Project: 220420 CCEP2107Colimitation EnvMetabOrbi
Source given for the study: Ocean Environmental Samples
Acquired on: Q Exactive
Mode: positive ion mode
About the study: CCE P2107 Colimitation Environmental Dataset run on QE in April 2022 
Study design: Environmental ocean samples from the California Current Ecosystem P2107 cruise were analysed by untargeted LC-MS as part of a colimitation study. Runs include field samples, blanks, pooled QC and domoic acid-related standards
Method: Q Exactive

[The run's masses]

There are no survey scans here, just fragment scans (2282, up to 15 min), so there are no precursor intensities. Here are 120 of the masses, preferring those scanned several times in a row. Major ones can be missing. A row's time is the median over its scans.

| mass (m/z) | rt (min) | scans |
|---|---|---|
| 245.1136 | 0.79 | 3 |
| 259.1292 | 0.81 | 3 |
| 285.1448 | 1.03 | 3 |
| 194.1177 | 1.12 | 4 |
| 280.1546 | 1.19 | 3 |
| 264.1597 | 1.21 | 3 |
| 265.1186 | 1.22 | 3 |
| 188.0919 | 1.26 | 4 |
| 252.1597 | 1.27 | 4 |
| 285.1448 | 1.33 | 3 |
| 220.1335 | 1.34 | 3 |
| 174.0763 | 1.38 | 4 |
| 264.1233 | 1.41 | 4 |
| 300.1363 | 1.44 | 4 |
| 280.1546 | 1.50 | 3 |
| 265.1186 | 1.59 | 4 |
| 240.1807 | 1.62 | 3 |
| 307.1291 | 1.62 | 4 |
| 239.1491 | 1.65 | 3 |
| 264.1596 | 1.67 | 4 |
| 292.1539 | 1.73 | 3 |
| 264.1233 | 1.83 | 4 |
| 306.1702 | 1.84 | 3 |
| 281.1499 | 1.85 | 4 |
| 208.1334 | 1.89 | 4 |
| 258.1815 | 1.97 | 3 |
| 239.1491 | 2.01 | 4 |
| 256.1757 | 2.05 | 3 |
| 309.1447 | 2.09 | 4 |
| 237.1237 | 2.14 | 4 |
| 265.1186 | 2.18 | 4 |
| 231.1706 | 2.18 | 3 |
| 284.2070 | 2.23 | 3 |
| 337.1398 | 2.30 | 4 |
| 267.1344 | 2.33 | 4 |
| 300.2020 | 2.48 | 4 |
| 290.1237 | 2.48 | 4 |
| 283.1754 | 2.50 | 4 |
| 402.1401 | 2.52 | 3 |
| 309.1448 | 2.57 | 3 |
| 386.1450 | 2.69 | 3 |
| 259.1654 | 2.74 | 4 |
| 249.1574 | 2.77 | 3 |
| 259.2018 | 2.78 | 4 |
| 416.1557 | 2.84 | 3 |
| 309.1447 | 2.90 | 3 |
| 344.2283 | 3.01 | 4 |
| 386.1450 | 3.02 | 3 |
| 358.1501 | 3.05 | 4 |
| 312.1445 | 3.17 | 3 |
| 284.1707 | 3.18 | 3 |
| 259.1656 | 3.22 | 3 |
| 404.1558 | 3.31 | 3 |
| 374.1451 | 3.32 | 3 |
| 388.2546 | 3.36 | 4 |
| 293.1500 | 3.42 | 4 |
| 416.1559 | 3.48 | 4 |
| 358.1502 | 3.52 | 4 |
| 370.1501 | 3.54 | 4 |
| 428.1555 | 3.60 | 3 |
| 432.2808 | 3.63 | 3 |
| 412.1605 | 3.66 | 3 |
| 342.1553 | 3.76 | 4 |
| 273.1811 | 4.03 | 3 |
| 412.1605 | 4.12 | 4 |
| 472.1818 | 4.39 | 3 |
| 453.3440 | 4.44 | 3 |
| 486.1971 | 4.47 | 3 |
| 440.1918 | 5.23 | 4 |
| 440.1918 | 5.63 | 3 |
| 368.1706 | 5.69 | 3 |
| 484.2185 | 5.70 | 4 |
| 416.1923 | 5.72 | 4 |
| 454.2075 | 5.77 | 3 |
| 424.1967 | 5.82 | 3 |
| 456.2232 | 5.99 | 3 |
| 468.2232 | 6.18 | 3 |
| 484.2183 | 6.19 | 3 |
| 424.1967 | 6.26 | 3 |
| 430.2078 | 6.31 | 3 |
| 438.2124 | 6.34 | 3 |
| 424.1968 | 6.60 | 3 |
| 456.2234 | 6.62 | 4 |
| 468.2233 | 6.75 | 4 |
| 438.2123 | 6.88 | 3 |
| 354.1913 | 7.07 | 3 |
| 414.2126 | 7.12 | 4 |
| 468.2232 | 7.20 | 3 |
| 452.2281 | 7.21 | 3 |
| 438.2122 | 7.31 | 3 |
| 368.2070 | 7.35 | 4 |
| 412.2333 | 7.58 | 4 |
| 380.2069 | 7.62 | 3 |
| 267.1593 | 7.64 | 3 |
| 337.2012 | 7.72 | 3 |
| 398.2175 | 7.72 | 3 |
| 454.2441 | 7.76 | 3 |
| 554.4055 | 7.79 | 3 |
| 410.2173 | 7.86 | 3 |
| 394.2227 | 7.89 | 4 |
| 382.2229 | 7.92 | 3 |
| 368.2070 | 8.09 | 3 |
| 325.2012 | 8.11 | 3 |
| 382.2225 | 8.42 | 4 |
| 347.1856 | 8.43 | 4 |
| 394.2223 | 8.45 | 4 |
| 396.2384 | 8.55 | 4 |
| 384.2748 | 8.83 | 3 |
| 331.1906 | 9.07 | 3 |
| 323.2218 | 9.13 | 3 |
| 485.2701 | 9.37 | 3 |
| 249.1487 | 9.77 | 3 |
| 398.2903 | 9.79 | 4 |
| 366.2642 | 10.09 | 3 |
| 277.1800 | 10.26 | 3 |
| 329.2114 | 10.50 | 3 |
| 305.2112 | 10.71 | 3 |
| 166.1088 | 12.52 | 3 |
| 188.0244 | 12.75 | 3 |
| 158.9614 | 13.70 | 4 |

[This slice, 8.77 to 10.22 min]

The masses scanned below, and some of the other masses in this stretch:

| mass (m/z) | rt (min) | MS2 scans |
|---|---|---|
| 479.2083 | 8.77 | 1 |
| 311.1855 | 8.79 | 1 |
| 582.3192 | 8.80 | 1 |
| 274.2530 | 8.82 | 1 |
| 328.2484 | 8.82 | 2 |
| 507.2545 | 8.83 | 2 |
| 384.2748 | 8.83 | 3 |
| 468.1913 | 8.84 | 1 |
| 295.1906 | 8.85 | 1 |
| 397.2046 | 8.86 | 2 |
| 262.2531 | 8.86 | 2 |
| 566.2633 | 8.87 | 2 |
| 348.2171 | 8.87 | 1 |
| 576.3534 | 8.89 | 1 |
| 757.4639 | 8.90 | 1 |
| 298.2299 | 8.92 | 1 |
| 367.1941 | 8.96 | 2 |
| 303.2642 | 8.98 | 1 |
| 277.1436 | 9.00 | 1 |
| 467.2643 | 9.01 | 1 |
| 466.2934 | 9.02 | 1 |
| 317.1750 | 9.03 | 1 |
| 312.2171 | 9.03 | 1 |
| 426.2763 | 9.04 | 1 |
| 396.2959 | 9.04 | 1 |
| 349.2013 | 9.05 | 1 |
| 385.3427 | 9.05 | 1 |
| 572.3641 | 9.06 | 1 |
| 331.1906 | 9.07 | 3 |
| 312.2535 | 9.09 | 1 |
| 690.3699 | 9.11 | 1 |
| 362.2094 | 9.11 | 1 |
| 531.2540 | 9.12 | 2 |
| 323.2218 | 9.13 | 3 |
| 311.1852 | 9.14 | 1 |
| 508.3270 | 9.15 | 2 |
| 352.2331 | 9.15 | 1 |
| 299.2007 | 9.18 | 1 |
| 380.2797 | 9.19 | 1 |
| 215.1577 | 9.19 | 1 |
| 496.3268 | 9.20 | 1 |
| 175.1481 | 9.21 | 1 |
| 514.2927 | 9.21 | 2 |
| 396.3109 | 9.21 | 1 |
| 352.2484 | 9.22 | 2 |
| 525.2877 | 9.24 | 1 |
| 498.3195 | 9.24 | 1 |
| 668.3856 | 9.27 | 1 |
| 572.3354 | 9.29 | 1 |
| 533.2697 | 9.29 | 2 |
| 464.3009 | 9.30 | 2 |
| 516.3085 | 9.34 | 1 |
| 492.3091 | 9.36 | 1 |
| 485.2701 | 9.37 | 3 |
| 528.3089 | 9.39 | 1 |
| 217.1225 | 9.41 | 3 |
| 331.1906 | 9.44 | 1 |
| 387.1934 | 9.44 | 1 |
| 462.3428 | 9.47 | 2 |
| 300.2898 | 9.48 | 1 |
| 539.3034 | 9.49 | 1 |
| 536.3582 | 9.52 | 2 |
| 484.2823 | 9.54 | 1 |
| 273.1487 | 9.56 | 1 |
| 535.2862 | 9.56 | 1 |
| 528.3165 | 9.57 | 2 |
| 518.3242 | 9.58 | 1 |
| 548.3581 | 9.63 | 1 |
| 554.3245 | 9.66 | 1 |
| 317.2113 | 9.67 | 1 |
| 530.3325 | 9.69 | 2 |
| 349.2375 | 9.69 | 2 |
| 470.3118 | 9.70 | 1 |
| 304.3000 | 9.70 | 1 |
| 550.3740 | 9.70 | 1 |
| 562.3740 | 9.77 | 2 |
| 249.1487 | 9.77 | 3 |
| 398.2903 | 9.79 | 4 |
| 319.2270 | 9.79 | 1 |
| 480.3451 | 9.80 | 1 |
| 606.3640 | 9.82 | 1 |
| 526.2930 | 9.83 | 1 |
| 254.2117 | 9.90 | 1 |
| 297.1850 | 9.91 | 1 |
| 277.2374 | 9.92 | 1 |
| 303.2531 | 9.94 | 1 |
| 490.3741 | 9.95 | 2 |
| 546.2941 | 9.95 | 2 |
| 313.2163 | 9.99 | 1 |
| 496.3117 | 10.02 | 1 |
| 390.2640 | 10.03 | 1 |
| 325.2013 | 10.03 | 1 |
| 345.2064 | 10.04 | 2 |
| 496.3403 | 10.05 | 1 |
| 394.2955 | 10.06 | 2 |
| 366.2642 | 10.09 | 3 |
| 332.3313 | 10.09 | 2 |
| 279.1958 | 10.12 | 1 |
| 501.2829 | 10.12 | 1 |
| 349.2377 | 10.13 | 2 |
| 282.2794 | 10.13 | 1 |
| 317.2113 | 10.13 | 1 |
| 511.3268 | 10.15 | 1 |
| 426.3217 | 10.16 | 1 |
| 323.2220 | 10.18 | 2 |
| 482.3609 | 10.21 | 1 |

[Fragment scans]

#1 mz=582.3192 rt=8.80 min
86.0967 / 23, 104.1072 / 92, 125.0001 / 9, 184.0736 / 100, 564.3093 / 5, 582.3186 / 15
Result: Best ion formula, uncertain: C30H49NO8P+. (p = 0.76). Class: Glycerophospholipids.
Annotated peaks: m/z 582.3186 precursor | m/z 564.3093 C30H47NO7P+ (loss of H2O) | m/z 184.0736 C5H15NO4P+ | m/z 125.0001 C2H6O4P+ | m/z 104.1072 C5H14NO+ | m/z 86.0967 C5H12N+

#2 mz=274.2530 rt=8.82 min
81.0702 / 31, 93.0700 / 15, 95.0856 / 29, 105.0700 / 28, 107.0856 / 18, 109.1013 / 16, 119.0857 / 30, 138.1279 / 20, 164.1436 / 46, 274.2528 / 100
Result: The ion is C19H32N+. (p = 0.98).
Annotated peaks: m/z 274.2528 precursor | m/z 164.1436 C11H18N+ | m/z 138.1279 C9H16N+ | m/z 119.0857 C9H11+ | m/z 109.1013 C8H13+ | m/z 107.0856 C8H11+ | m/z 105.0700 C8H9+ | m/z 95.0856 C7H11+ | m/z 93.0700 C7H9+ | m/z 81.0702 C6H9+

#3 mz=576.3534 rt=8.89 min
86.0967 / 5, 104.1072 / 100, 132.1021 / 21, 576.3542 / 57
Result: Candidate ion formulas, none certain: C32H50NO8+, score 0.87. Small ions: 132.1021 C6H14NO2+, 104.1072 C5H14NO+, 86.0967 C5H12N+.

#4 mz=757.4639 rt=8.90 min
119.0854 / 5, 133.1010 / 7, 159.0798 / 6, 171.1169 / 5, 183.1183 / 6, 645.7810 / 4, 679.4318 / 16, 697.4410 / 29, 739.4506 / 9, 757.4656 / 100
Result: Likely formula C42H64N2O10 ([M+H]+, ion C42H65N2O10+). A better scan would help confirm this. (p = 0.70).
Annotated peaks: m/z 757.4656 precursor | m/z 697.4410 C40H61N2O8+ (loss of C2H4O2) | m/z 679.4318 C40H59N2O7+ (loss of C2H6O3) | m/z 171.1169 C13H15+ | m/z 159.0798 C11H11O+ | m/z 119.0854 C9H11+

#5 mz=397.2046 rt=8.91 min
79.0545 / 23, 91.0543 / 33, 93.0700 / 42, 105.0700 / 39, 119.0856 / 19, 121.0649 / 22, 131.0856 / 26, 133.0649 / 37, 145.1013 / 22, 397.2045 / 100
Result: Candidate ion formulas, none certain: C21H33O5S+, score 0.74; C24H30ClN2O+, score 0.16. The first would be C21H32O5S as [M+H]+. Under C21H33O5S+: fragments: 145.1013 C11H13+, 133.0649 C9H9O+, 131.0856 C10H11+, 121.0649 C8H9O+, 119.0856 C9H11+, 105.0700 C8H9+, 93.0700 C7H9+, 91.0543 C7H7+, 79.0545 C6H7+.

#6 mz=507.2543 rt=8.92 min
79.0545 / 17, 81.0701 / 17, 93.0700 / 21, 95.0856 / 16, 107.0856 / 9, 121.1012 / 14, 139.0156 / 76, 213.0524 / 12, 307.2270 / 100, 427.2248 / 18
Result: Small ions: 121.1012 C9H13+, 107.0856 C8H11+, 95.0856 C7H11+, 93.0700 C7H9+, 81.0701 C6H9+, 79.0545 C6H7+.

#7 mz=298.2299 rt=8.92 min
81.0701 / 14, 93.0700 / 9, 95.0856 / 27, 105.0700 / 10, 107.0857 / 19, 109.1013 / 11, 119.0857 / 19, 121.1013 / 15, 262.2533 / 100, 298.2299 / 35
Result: Likely formula C18H32ClN ([M+H]+, ion C18H33ClN+). (p = 0.78).
Annotated peaks: m/z 298.2299 precursor | m/z 262.2533 C18H32N+ (loss of HCl) | m/z 121.1013 C9H13+ | m/z 119.0857 C9H11+ | m/z 109.1013 C8H13+ | m/z 107.0857 C8H11+ | m/z 105.0700 C8H9+ | m/z 95.0856 C7H11+ | m/z 93.0700 C7H9+ | m/z 81.0701 C6H9+

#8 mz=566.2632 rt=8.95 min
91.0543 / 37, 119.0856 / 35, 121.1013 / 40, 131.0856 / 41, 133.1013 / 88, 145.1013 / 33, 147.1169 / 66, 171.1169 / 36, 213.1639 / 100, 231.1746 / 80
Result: A weak lead: SQMG 16:4, C25H40O11S, [M+NH4]+. (p = 0.56).
Annotated peaks: m/z 231.1746 C16H23O+ | m/z 213.1639 C16H21+ | m/z 171.1169 C13H15+ | m/z 147.1169 C11H15+ | m/z 145.1013 C11H13+ | m/z 131.0856 C10H11+ | m/z 121.1013 C9H13+ | m/z 119.0856 C9H11+ | m/z 91.0543 C7H7+

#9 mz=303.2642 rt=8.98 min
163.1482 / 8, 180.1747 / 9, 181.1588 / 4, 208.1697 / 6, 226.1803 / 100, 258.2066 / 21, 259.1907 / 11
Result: Best ion formula, uncertain: C16H35N2O3+. (p = 0.60).
Annotated peaks: m/z 258.2066 C14H28NO3+ (loss of C2H7N) | m/z 226.1803 C13H24NO2+ | m/z 208.1697 C13H22NO+ | m/z 163.1482 C12H19+

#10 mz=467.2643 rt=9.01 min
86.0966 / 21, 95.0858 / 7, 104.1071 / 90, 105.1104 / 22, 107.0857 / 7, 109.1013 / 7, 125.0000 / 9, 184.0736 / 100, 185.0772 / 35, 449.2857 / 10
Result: Small ions: 109.1013 C8H13+, 107.0857 C8H11+, 104.1071 C5H14NO+, 95.0858 C7H11+, 86.0966 C5H12N+.

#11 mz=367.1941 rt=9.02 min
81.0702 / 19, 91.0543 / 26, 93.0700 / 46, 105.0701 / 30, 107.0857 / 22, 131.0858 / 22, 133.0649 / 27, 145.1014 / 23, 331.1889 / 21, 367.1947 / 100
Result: Candidate ion formulas, none certain: C20H31O4S+, score 0.76; C23H28ClN2+, score 0.17. Under C20H31O4S+: assigned ions: 145.1014 C11H13+, 133.0649 C9H9O+, 131.0858 C10H11+, 107.0857 C8H11+, 105.0701 C8H9+, 93.0700 C7H9+, 91.0543 C7H7+, 81.0702 C6H9+.

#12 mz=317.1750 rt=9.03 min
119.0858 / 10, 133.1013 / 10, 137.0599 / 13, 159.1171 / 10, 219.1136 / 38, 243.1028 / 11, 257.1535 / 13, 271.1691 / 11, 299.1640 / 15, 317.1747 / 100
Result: The ion is C19H25O4+. (p = 1.00).
Annotated peaks: m/z 317.1747 precursor | m/z 299.1640 C19H23O3+ (loss of H2O) | m/z 271.1691 C18H23O2+ (loss of CH2O2) | m/z 257.1535 C17H21O2+ (loss of C2H4O2) | m/z 243.1028 C15H15O3+ (loss of C4H10O) | m/z 159.1171 C12H15+ | m/z 137.0599 C8H9O2+ | m/z 119.0858 C9H11+

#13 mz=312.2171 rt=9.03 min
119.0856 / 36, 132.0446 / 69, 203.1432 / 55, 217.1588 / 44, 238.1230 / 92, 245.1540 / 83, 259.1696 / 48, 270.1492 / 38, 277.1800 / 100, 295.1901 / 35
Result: Best ion formula, uncertain: C17H30NO4+. (p = 0.74).
Annotated peaks: m/z 295.1901 C17H27O4+ (loss of NH3) | m/z 277.1800 C17H25O3+ (loss of H2O + NH3) | m/z 259.1696 C17H23O2+ (loss of 2 H2O + NH3) | m/z 245.1540 C16H21O2+ | m/z 217.1588 C15H21O+ | m/z 203.1432 C14H19O+ | m/z 119.0856 C9H11+

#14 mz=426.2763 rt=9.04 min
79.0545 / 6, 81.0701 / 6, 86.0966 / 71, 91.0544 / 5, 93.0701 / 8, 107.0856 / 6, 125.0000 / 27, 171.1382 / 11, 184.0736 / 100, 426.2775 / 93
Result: Best ion formula, uncertain: C23H41NO4P+. (p = 0.53).
Annotated peaks: m/z 426.2775 precursor | m/z 184.0736 C5H15NO4P+ | m/z 125.0000 C2H6O4P+ | m/z 107.0856 C8H11+ | m/z 93.0701 C7H9+ | m/z 91.0544 C7H7+ | m/z 86.0966 C5H12N+ | m/z 81.0701 C6H9+ | m/z 79.0545 C6H7+

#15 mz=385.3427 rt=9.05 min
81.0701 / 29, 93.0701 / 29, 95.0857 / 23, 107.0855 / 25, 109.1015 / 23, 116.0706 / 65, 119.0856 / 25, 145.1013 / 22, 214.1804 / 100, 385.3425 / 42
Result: Likely formula C22H44N2O3 ([M+H]+, ion C22H45N2O3+). A better scan would help confirm this. (p = 0.91).
Annotated peaks: m/z 385.3425 precursor | m/z 214.1804 C12H24NO2+ | m/z 145.1013 C11H13+ | m/z 119.0856 C9H11+ | m/z 116.0706 C5H10NO2+ | m/z 109.1015 C8H13+ | m/z 107.0855 C8H11+ | m/z 95.0857 C7H11+ | m/z 93.0701 C7H9+ | m/z 81.0701 C6H9+

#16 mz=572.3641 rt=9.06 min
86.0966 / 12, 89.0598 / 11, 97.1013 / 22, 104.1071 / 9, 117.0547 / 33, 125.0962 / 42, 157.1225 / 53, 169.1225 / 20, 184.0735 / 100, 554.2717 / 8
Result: Small ions: 169.1225 C10H17O2+, 157.1225 C9H17O2+, 125.0962 C8H13O+, 117.0547 C5H9O3+, 104.1071 C5H14NO+, 97.1013 C7H13+, 89.0598 C4H9O2+, 86.0966 C5H12N+.

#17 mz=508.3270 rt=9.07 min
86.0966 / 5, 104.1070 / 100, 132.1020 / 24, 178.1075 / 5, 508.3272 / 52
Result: Likely CCC=CCC=CCC=CCC=CCC=CCC(=O)OCC(O)COC(OCC[N+](C)(C)C)C(=O)[O-] or a close isomer (C28H45NO7, [M+H]+). (p = 0.71).
Annotated peaks: m/z 508.3272 precursor | m/z 178.1075 C7H16NO4+ | m/z 132.1020 C6H14NO2+ | m/z 104.1070 C5H14NO+ | m/z 86.0966 C5H12N+

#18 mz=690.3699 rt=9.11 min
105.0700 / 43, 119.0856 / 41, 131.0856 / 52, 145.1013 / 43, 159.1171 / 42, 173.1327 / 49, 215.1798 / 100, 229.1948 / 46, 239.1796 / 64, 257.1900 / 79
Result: Best ion formula, uncertain: C33H56NO14+.
Annotated peaks: m/z 257.1900 C18H25O+ | m/z 239.1796 C18H23+ | m/z 229.1948 C17H25+ | m/z 215.1798 C16H23+ | m/z 173.1327 C13H17+ | m/z 159.1171 C12H15+ | m/z 145.1013 C11H13+ | m/z 131.0856 C10H11+ | m/z 119.0856 C9H11+ | m/z 105.0700 C8H9+

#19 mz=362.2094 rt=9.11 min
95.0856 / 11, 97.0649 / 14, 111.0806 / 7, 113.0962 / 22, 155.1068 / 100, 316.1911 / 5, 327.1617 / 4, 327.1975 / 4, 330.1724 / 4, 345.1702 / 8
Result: Candidate ion formulas, none certain: C17H33NO5P+, score 0.41. Small ions: 155.1068 C9H15O2+, 113.0962 C7H13O+, 111.0806 C7H11O+, 97.0649 C6H9O+, 95.0856 C7H11+.

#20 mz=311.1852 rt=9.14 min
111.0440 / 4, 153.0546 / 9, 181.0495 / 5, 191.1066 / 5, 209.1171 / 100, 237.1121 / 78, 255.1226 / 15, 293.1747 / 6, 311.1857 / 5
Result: Likely formula C17H26O5 ([M+H]+, ion C17H27O5+). (p = 0.83).
Annotated peaks: m/z 311.1857 precursor | m/z 293.1747 C17H25O4+ (loss of H2O) | m/z 255.1226 C13H19O5+ (loss of C4H8) | m/z 237.1121 C13H17O4+ (loss of C4H10O) | m/z 209.1171 C12H17O3+ | m/z 191.1066 C12H15O2+ | m/z 181.0495 C9H9O4+ | m/z 153.0546 C8H9O3+ | m/z 111.0440 C6H7O2+

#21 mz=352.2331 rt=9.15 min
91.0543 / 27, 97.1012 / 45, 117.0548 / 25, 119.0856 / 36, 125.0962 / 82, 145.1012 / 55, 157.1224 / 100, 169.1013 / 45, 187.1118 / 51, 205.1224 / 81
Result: Likely formula C16H30O7 ([M+NH4]+, ion C16H34NO7+). A better scan would help confirm this. (p = 0.92).
Annotated peaks: m/z 205.1224 C13H17O2+ | m/z 187.1118 C13H15O+ | m/z 169.1013 C13H13+ | m/z 157.1224 C9H17O2+ | m/z 145.1012 C11H13+ | m/z 125.0962 C8H13O+ | m/z 119.0856 C9H11+ | m/z 117.0548 C5H9O3+ | m/z 97.1012 C7H13+ | m/z 91.0543 C7H7+

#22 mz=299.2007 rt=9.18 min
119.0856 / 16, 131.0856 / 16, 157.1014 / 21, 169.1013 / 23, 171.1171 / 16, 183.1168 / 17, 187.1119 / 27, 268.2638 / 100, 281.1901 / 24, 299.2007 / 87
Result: The ion is C20H27O2+. (p = 1.00).
Annotated peaks: m/z 299.2007 precursor | m/z 281.1901 C20H25O+ (loss of H2O) | m/z 187.1119 C13H15O+ | m/z 183.1168 C14H15+ | m/z 171.1171 C13H15+ | m/z 169.1013 C13H13+ | m/z 157.1014 C12H13+ | m/z 131.0856 C10H11+ | m/z 119.0856 C9H11+

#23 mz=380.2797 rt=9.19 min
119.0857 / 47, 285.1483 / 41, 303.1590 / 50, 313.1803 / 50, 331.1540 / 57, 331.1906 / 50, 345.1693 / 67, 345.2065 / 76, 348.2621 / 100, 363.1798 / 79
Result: Small ions: 119.0857 C9H11+.

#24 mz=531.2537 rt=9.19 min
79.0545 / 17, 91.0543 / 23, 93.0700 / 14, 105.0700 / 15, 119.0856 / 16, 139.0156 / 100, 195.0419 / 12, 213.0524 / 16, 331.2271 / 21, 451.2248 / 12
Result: Small ions: 119.0856 C9H11+, 105.0700 C8H9+, 93.0700 C7H9+, 91.0543 C7H7+, 79.0545 C6H7+.

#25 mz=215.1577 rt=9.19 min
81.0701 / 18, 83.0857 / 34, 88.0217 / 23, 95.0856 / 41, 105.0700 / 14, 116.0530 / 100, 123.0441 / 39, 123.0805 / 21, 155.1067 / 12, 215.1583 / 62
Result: Likely formula C11H22N2S ([M+H]+, ion C11H23N2S+). (p = 0.75).
Annotated peaks: m/z 215.1583 precursor | m/z 116.0530 C5H10NS+ (loss of C6H13N) | m/z 105.0700 C8H9+ | m/z 95.0856 C7H11+ | m/z 88.0217 C3H6NS+ | m/z 83.0857 C6H11+ | m/z 81.0701 C6H9+
Candidates for C11H22N2S [M+H]+, with the chance of each: 3-cyclohexyl-1,1-diethylthiourea, CCN(CC)C(=S)NC1CCCCC1, p=0.10 | something else, p=0.90

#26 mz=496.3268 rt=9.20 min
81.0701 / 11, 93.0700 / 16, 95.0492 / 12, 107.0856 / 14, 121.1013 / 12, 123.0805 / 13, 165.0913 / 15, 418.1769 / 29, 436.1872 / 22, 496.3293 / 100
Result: The ion is C27H46NO7+. (p = 0.97).
Annotated peaks: m/z 496.3293 precursor | m/z 165.0913 C10H13O2+ | m/z 123.0805 C8H11O+ | m/z 121.1013 C9H13+ | m/z 107.0856 C8H11+ | m/z 95.0492 C6H7O+ | m/z 93.0700 C7H9+ | m/z 81.0701 C6H9+

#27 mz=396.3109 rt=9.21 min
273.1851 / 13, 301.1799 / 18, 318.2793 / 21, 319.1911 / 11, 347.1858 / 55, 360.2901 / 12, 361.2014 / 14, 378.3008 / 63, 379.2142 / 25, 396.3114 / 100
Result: The ion is C23H42NO4+. A better scan would help confirm this.

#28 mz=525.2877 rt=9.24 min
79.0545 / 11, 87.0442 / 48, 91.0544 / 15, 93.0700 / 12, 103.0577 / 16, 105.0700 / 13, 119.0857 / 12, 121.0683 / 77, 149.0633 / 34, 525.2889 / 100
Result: Candidate ion formulas, none certain: C28H45O7S+, score 0.33. Small ions: 119.0857 C9H11+, 105.0700 C8H9+, 93.0700 C7H9+, 91.0544 C7H7+, 87.0442 C4H7O2+, 79.0545 C6H7+.

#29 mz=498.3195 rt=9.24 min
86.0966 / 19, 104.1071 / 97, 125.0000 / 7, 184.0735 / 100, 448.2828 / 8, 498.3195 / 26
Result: A weak lead: LPC 15:0;O, C23H48NO8P, [M+H]+. (p = 0.88).
Annotated peaks: m/z 498.3195 precursor | m/z 448.2828 C22H43NO6P+ | m/z 184.0735 C5H15NO4P+ | m/z 125.0000 C2H6O4P+ | m/z 104.1071 C5H14NO+ | m/z 86.0966 C5H12N+

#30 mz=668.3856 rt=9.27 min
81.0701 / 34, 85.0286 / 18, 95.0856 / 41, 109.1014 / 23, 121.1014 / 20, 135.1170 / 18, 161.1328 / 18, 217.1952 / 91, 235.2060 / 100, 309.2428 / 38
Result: Best ion formula, uncertain: C31H58NO14+.
Annotated peaks: m/z 309.2428 C19H33O3+ | m/z 235.2060 C16H27O+ | m/z 217.1952 C16H25+ | m/z 161.1328 C12H17+ | m/z 135.1170 C10H15+ | m/z 121.1014 C9H13+ | m/z 109.1014 C8H13+ | m/z 95.0856 C7H11+ | m/z 85.0286 C4H5O2+ | m/z 81.0701 C6H9+

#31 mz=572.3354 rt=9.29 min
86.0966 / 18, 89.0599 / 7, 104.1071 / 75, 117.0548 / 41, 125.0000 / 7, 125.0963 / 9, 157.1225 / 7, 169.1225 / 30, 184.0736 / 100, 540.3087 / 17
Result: Best ion formula, uncertain: C29H51NO8P+.
Annotated peaks: m/z 540.3087 C28H47NO7P+ (loss of CH4O) | m/z 184.0736 C5H15NO4P+ | m/z 169.1225 C10H17O2+ | m/z 157.1225 C9H17O2+ | m/z 125.0963 C8H13O+ | m/z 125.0000 C2H6O4P+ | m/z 117.0548 C5H9O3+ | m/z 104.1071 C5H14NO+ | m/z 86.0966 C5H12N+

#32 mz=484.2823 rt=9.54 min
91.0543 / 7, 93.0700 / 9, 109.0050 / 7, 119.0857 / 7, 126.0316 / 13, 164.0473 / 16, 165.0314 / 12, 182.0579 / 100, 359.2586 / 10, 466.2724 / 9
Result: Best formula C25H42NO6P as [M+H]+; not identified further.
Annotated peaks: m/z 466.2724 C25H41NO5P+ (loss of H2O) | m/z 359.2586 C23H35O3+ | m/z 182.0579 C5H13NO4P+ | m/z 165.0314 C5H10O4P+ | m/z 164.0473 C5H11NO3P+ | m/z 126.0316 C2H9NO3P+ | m/z 119.0857 C9H11+ | m/z 109.0050 C2H6O3P+ | m/z 93.0700 C7H9+ | m/z 91.0543 C7H7+

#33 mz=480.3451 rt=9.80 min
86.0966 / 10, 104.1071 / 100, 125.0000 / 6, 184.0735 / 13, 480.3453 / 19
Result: The ion is C24H51NO6P+. (p = 1.00). Class: Glycerophospholipids.
Annotated peaks: m/z 480.3453 precursor | m/z 184.0735 C5H15NO4P+ | m/z 125.0000 C2H6O4P+ | m/z 104.1071 C5H14NO+ | m/z 86.0966 C5H12N+

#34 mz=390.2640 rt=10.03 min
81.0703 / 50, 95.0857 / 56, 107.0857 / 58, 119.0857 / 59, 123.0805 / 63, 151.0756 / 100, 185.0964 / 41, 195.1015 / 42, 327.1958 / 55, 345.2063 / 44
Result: The ion is C23H36NO4+. (p = 0.99).
Annotated peaks: m/z 345.2063 C21H29O4+ (loss of C2H7N) | m/z 327.1958 C21H27O3+ | m/z 195.1015 C11H15O3+ | m/z 185.0964 C13H13O+ | m/z 151.0756 C9H11O2+ | m/z 123.0805 C8H11O+ | m/z 119.0857 C9H11+ | m/z 107.0857 C8H11+ | m/z 95.0857 C7H11+ | m/z 81.0703 C6H9+

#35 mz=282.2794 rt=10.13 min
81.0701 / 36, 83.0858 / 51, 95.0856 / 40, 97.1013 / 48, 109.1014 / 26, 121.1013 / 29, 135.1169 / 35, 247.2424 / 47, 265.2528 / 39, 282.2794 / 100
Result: The ion is C18H36NO+. (p = 1.00). Class: Fatty Acyls.
Annotated peaks: m/z 282.2794 precursor | m/z 265.2528 C18H33O+ (loss of NH3) | m/z 247.2424 C18H31+ (loss of H2O + NH3) | m/z 135.1169 C10H15+ | m/z 121.1013 C9H13+ | m/z 109.1014 C8H13+ | m/z 97.1013 C7H13+ | m/z 95.0856 C7H11+ | m/z 83.0858 C6H11+ | m/z 81.0701 C6H9+

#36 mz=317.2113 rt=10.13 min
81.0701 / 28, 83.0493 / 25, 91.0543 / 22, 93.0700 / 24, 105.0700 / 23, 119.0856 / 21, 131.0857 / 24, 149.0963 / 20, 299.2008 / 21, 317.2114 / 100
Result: The ion is C20H29O3+. (p = 1.00).
Annotated peaks: m/z 317.2114 precursor | m/z 299.2008 C20H27O2+ (loss of H2O) | m/z 149.0963 C10H13O+ | m/z 131.0857 C10H11+ | m/z 119.0856 C9H11+ | m/z 105.0700 C8H9+ | m/z 93.0700 C7H9+ | m/z 91.0543 C7H7+ | m/z 83.0493 C5H7O+ | m/z 81.0701 C6H9+

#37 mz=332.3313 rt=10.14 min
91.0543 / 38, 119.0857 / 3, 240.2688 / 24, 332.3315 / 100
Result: Benzyl-dimethyl-tetradecylammonium, CCCCCCCCCCCCCC[N+](C)(C)Cc1ccccc1 or a close isomer (C23H42N, [M]+). (p = 0.93). Class: Benzene and substituted derivatives.
Annotated peaks: m/z 332.3315 precursor | m/z 240.2688 C16H34N+ (loss of C7H8) | m/z 119.0857 C9H11+ | m/z 91.0543 C7H7+

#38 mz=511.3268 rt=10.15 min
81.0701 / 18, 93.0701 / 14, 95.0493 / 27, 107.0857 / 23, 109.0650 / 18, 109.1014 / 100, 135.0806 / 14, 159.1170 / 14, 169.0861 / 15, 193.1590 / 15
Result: Likely formula C28H46O8 ([M+H]+, ion C28H47O8+). (p = 0.93).
Annotated peaks: m/z 193.1590 C13H21O+ | m/z 169.0861 C9H13O3+ | m/z 159.1170 C12H15+ | m/z 135.0806 C9H11O+ | m/z 109.1014 C8H13+ | m/z 109.0650 C7H9O+ | m/z 107.0857 C8H11+ | m/z 95.0493 C6H7O+ | m/z 93.0701 C7H9+ | m/z 81.0701 C6H9+

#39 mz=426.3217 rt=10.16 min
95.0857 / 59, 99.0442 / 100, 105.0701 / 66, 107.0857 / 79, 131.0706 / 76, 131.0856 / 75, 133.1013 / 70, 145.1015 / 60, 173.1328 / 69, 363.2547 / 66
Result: The ion is C24H44NO5+. (p = 0.99).
Annotated peaks: m/z 173.1328 C13H17+ | m/z 145.1015 C11H13+ | m/z 131.0856 C10H11+ | m/z 131.0706 C6H11O3+ | m/z 107.0857 C8H11+ | m/z 105.0701 C8H9+ | m/z 99.0442 C5H7O2+ | m/z 95.0857 C7H11+

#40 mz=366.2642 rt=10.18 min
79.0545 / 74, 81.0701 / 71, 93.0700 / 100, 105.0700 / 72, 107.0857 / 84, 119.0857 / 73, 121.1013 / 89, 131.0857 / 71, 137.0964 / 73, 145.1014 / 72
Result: Likely formula C21H32O4 ([M+NH4]+, ion C21H36NO4+). (p = 0.89).
Annotated peaks: m/z 145.1014 C11H13+ | m/z 137.0964 C9H13O+ | m/z 131.0857 C10H11+ | m/z 121.1013 C9H13+ | m/z 119.0857 C9H11+ | m/z 107.0857 C8H11+ | m/z 105.0700 C8H9+ | m/z 93.0700 C7H9+ | m/z 81.0701 C6H9+ | m/z 79.0545 C6H7+

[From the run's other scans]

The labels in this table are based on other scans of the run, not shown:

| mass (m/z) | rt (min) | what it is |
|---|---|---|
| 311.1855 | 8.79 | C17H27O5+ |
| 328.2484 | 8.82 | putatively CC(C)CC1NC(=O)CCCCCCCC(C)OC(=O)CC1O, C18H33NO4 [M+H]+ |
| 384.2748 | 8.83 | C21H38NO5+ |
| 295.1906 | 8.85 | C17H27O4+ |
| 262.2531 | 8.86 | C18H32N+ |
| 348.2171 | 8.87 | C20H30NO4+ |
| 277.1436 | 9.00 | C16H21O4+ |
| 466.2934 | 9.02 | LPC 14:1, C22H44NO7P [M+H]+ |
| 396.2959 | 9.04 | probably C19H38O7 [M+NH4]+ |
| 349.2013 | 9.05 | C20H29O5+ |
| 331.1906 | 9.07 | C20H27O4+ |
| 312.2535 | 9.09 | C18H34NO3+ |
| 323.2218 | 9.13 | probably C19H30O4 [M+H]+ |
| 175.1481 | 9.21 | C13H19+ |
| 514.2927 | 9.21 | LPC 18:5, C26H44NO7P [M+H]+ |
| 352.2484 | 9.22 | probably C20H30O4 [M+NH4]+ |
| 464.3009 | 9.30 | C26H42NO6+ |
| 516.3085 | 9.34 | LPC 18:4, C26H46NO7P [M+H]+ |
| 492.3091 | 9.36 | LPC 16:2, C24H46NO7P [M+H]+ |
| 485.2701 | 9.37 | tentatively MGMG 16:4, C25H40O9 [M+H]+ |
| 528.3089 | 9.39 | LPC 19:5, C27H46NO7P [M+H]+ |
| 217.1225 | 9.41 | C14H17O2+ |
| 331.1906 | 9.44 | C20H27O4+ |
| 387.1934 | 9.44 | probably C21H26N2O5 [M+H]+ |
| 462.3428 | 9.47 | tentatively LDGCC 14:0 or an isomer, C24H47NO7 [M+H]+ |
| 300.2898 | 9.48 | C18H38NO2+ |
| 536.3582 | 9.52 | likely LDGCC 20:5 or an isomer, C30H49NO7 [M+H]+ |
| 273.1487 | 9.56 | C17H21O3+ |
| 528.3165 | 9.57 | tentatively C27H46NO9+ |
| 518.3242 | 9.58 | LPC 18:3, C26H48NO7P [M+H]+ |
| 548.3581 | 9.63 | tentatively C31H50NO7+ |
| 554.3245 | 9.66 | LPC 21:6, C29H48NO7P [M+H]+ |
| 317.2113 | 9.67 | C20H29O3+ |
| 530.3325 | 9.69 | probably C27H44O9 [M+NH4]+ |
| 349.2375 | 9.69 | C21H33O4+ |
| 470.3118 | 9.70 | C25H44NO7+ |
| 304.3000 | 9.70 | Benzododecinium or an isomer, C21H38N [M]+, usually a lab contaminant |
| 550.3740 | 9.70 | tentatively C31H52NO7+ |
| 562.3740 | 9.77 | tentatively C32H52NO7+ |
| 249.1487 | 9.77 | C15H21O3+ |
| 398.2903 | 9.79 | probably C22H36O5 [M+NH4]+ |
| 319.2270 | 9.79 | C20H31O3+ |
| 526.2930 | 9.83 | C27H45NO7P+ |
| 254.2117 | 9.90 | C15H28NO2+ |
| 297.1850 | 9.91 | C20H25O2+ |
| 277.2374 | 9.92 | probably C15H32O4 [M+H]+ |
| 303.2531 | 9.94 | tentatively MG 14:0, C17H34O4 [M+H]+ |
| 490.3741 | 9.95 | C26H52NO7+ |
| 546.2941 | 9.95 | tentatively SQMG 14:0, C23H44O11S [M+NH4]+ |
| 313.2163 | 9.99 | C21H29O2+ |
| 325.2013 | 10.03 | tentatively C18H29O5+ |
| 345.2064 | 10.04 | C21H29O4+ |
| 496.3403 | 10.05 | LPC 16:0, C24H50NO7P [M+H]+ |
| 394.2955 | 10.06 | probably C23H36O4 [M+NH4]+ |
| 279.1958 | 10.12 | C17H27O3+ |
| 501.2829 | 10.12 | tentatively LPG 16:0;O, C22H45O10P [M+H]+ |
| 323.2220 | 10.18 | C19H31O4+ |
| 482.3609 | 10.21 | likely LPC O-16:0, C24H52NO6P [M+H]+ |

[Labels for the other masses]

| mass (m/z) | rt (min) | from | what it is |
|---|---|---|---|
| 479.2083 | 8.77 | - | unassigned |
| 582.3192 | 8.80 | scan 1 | tentatively C30H49NO8P+ |
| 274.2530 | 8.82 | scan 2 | C19H32N+ |
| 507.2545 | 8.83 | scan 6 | unassigned |
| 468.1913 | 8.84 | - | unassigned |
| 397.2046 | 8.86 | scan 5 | unassigned |
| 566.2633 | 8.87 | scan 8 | tentatively SQMG 16:4, C25H40O11S [M+NH4]+ |
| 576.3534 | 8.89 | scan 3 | unassigned |
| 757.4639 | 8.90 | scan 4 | probably C42H64N2O10 [M+H]+ |
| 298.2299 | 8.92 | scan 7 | probably C18H32ClN [M+H]+ |
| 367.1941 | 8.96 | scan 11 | unassigned |
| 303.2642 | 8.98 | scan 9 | tentatively C16H35N2O3+ |
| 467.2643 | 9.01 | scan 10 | unassigned |
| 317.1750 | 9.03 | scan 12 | C19H25O4+ |
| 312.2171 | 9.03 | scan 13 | tentatively C17H30NO4+ |
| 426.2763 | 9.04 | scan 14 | tentatively C23H41NO4P+ |
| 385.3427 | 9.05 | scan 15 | probably C22H44N2O3 [M+H]+ |
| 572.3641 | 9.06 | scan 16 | unassigned |
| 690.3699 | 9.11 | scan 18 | tentatively C33H56NO14+ |
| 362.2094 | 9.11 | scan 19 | unassigned |
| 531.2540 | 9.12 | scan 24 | unassigned |
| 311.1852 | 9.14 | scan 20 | probably C17H26O5 [M+H]+ |
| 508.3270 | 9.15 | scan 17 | likely CCC=CCC=CCC=CCC=CCC=CCC(=O)OCC(O)COC(OCC[N+](C)(C)C)C(=O)[O-] or an isomer, C28H45NO7 [M+H]+ |
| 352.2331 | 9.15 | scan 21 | probably C16H30O7 [M+NH4]+ |
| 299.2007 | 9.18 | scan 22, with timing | probably [M+H-2H2O]+ of the molecule that gives 352.2484 (C20H30O4) |
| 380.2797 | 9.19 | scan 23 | unassigned |
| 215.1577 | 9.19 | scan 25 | probably C11H22N2S [M+H]+ |
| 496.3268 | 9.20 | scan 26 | C27H46NO7+ |
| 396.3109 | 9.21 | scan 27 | probably C23H42NO4+ |
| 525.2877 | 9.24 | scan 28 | unassigned |
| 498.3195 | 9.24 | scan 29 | tentatively LPC 15:0;O, C23H48NO8P [M+H]+ |
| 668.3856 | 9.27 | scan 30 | tentatively C31H58NO14+ |
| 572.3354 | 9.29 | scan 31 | tentatively C29H51NO8P+ |
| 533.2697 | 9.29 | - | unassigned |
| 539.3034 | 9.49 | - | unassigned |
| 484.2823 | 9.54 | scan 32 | probably C25H42NO6P [M+H]+ |
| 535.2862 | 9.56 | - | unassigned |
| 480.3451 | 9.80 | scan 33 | C24H51NO6P+ |
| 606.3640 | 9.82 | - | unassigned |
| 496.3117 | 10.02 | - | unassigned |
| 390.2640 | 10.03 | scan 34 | C23H36NO4+ |
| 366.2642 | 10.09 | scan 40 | probably C21H32O4 [M+NH4]+ |
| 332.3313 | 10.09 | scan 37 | Benzyl-dimethyl-tetradecylammonium or an isomer, C23H42N [M]+, usually a lab contaminant |
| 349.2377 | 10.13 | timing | probably [M+H]+ of the molecule that gives 366.2642 (C21H32O4) |
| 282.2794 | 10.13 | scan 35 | C18H36NO+ |
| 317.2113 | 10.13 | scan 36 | C20H29O3+ |
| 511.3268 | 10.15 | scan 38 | probably C28H46O8 [M+H]+ |
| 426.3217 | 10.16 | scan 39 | C24H44NO5+ |

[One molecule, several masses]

- At 9.22 min, 2 masses probably come from one molecule, C20H30O4: 352.2484 [M+NH4]+ and 299.2007 [M+H-2H2O]+.
- At 10.09 min, 2 masses probably come from one molecule, C21H32O4: 366.2642 [M+NH4]+ and 349.2377 [M+H]+.